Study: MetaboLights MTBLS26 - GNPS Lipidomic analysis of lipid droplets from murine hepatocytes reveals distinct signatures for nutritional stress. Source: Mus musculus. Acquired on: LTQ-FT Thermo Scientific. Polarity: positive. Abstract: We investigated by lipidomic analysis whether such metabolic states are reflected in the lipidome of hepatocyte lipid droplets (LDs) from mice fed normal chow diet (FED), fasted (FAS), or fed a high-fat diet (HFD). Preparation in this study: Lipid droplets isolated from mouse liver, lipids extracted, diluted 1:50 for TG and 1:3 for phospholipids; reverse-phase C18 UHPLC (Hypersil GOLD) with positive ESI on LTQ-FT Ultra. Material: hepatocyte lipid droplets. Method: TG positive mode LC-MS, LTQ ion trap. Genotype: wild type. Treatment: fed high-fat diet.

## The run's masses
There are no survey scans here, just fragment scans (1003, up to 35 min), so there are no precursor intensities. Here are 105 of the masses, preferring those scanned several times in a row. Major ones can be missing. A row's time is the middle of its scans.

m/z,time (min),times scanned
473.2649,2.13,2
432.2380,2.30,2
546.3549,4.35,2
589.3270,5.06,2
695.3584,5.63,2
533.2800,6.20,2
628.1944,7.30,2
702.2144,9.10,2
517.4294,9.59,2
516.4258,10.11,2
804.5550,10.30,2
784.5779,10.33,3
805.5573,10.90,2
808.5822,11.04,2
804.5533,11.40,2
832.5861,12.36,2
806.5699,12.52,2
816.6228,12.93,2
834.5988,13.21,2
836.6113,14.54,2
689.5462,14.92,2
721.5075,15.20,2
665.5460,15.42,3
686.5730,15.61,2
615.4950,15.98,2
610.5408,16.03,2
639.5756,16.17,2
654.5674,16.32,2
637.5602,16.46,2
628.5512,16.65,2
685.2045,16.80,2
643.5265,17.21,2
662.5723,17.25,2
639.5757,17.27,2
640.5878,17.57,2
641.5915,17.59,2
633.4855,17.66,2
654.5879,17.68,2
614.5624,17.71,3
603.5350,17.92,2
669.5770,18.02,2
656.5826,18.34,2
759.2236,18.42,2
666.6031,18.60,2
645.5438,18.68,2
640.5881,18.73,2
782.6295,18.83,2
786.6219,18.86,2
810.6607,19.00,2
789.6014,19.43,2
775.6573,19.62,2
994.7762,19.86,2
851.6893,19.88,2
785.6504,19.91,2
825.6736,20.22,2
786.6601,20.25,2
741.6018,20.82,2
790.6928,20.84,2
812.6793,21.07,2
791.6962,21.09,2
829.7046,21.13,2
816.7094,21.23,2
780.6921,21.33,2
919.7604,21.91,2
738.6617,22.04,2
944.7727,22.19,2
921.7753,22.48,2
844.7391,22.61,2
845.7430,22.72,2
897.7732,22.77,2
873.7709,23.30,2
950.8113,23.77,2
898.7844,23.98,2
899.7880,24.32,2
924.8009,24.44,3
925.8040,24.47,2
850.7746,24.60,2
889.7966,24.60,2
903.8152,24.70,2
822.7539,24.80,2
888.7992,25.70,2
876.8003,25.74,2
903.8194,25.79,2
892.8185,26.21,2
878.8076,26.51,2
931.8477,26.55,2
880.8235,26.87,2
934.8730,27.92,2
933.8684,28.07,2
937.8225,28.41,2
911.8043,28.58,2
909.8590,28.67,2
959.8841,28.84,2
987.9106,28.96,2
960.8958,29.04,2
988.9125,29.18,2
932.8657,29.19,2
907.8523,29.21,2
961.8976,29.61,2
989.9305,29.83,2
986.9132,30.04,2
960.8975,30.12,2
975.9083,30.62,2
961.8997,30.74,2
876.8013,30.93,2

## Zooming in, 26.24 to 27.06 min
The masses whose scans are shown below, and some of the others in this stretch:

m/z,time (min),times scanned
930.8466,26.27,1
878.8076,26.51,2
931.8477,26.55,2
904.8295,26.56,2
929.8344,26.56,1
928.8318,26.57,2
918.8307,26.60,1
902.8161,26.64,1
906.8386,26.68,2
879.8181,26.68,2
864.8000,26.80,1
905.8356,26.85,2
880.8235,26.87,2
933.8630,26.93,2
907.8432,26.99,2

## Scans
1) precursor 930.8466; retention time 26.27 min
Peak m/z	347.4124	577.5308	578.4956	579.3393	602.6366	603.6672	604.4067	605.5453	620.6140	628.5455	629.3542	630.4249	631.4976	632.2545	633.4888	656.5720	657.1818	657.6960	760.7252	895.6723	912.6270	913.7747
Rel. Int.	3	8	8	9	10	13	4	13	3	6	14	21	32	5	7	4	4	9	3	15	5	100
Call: Best ion formula, uncertain: C59H112NO6+. Some main peaks are unassigned, so the spectrum may be mixed.

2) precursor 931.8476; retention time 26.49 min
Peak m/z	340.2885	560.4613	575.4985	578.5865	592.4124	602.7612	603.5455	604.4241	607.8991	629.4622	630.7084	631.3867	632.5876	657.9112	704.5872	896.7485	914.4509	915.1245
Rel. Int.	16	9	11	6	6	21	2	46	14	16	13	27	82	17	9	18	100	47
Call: Best ion formula, uncertain: C58H111N2O6+. Another ion of the same compound would help confirm this. Some main peaks are unassigned, so the spectrum may be mixed.

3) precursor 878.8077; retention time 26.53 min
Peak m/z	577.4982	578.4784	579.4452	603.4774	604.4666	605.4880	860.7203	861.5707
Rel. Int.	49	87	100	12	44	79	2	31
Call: Best ion formula, uncertain: C55H108NO6+. A better scan would help confirm this. Some main peaks are unassigned, so the spectrum may be mixed.

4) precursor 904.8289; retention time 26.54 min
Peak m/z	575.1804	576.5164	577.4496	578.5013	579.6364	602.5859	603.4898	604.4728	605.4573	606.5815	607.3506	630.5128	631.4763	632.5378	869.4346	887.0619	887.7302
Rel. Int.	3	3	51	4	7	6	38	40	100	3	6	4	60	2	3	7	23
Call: Best ion formula, uncertain: C57H110NO6+. A better scan would help confirm this. Some main peaks are unassigned, so the spectrum may be mixed.

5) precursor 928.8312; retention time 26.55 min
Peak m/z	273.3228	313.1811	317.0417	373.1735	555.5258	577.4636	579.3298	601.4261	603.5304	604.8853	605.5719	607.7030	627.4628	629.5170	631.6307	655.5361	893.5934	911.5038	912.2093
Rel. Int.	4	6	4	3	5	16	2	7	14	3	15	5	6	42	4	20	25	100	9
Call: Best ion formula, uncertain: C59H110NO6+. Some main peaks are unassigned, so the spectrum may be mixed.

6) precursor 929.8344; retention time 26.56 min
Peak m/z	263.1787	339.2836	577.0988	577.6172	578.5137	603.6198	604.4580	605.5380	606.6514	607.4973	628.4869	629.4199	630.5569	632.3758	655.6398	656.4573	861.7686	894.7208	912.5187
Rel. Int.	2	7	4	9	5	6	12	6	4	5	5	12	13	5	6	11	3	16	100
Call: Best ion formula, uncertain: C59H110NO6+. What was isolated is the M+1 isotope of that ion.

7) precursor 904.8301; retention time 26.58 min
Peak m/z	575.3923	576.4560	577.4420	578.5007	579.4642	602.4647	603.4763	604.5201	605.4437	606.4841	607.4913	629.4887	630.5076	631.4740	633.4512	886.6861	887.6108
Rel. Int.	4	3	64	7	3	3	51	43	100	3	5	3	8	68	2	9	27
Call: Best ion formula, uncertain: C57H108NO6+. What was isolated is the M+2 isotope of that ion.

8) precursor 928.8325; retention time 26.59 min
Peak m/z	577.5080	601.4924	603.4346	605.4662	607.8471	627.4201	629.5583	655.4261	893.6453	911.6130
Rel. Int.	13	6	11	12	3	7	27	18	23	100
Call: Best ion formula, uncertain: C59H110NO6+. Some main peaks are unassigned, so the spectrum may be mixed.

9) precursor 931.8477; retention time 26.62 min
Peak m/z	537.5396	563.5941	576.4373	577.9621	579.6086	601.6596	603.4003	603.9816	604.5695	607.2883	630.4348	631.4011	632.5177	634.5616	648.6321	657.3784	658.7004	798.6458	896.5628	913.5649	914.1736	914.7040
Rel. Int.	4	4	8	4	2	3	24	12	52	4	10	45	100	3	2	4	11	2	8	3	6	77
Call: Best ion formula, uncertain: C59H112NO6+. What was isolated is the M+1 isotope of that ion.

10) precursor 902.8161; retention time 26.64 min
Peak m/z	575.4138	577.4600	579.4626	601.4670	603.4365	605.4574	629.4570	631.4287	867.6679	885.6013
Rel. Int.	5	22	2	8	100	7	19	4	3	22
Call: Best ion formula, uncertain: C57H108NO6+. Some main peaks are unassigned, so the spectrum may be mixed.

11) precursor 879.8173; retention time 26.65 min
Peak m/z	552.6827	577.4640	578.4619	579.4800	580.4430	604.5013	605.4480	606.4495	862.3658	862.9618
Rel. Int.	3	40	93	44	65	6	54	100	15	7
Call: Best ion formula, uncertain: C55H108NO6+. What was isolated is the M+1 isotope of that ion.

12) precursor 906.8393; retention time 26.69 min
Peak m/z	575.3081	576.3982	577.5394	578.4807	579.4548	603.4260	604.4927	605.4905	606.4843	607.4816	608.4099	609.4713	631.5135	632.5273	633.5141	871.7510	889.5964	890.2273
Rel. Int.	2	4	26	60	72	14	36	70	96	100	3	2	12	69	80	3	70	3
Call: Best ion formula, uncertain: C57H112NO6+. A better scan would help confirm this. Some main peaks are unassigned, so the spectrum may be mixed.

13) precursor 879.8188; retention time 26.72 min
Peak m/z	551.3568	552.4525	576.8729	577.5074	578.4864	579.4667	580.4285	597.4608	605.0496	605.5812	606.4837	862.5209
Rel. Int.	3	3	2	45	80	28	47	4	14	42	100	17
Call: Best ion formula, uncertain: C55H108NO6+. What was isolated is the M+1 isotope of that ion.

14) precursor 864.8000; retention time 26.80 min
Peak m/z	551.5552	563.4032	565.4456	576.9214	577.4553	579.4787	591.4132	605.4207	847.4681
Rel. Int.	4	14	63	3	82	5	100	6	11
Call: Ion formula C54H106NO6+; adduct and structure open. A better scan would help confirm this. Some main peaks are unassigned, so the spectrum may be mixed.

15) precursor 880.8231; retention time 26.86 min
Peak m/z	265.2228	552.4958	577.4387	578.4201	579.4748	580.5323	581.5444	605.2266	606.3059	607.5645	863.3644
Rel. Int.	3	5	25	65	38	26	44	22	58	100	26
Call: Best ion formula, uncertain: C55H108NO6+. What was isolated is the M+2 isotope of that ion.

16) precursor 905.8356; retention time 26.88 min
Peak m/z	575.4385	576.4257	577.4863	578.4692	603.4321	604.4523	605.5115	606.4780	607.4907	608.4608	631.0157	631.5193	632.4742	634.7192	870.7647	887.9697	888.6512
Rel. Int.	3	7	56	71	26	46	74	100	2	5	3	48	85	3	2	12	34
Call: Best ion formula, uncertain: C57H110NO6+. What was isolated is the M+1 isotope of that ion.

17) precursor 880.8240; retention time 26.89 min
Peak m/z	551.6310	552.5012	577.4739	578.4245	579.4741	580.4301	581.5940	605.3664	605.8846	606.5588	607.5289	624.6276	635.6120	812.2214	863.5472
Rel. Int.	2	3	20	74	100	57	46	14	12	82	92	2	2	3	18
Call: Best ion formula, uncertain: C55H108NO6+. What was isolated is the M+2 isotope of that ion.

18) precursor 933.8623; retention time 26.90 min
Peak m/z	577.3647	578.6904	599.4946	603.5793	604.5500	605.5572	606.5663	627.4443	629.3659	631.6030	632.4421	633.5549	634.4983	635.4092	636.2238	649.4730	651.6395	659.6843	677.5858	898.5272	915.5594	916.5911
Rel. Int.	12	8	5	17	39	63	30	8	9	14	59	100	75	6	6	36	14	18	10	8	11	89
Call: Best ion formula, uncertain: C58H113N2O6+. Another ion of the same compound would help confirm this.
Peak formulas, by exact mass:
- 599.4946 = C34H67N2O6+
- 603.5793 = C39H75N2O2+
- 604.5500 = C35H74NO6+
- 605.5572 = C38H73N2O3+
- 633.5549 = C39H73N2O4+
- 651.6395 = C41H83N2O3+
- 659.6843 = C44H87N2O+
- 677.5858 = C41H77N2O5+

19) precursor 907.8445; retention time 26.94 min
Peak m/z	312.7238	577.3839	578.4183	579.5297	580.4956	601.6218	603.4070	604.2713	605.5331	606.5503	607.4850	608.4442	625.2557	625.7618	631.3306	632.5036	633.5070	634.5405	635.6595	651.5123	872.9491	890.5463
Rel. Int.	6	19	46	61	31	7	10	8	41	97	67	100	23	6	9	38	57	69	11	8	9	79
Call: Best ion formula, uncertain: C57H112NO6+. What was isolated is the M+1 isotope of that ion.

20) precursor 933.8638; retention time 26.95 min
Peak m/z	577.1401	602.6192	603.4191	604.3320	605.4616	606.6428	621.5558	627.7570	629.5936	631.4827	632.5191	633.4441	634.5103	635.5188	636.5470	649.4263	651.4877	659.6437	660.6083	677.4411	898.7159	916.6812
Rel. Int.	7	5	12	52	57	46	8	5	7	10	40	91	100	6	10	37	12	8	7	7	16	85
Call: Best ion formula, uncertain: C58H113N2O6+. Another ion of the same compound would help confirm this. Some main peaks are unassigned, so the spectrum may be mixed.

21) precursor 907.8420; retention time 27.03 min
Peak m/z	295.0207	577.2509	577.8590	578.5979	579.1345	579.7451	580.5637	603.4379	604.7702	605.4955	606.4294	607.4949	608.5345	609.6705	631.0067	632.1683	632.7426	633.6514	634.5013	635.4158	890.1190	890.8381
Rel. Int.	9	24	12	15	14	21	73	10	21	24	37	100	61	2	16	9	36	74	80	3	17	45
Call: Best ion formula, uncertain: C57H112NO6+. What was isolated is the M+1 isotope of that ion.

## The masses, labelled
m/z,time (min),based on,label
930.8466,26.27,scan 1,tentatively C59H112NO6+ (the spectrum may be mixed)
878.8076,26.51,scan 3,tentatively C55H108NO6+ (the spectrum may be mixed)
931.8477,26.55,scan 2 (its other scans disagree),tentatively C58H111N2O6+ (the spectrum may be mixed)
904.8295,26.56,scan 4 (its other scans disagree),tentatively C57H110NO6+ (the spectrum may be mixed)
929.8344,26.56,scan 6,perhaps an isotope peak of C59H110NO6+
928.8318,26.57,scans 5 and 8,tentatively C59H110NO6+ (the spectrum may be mixed)
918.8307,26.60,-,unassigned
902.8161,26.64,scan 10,tentatively C57H108NO6+ (the spectrum may be mixed)
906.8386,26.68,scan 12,tentatively C57H112NO6+ (the spectrum may be mixed)
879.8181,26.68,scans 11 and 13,perhaps an isotope peak of C55H108NO6+
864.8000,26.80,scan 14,probably C54H106NO6+ (the spectrum may be mixed)
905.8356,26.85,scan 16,perhaps an isotope peak of C57H110NO6+
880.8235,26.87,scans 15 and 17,perhaps an isotope peak of C55H108NO6+
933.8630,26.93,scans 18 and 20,tentatively C58H113N2O6+
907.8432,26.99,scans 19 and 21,perhaps an isotope peak of C57H112NO6+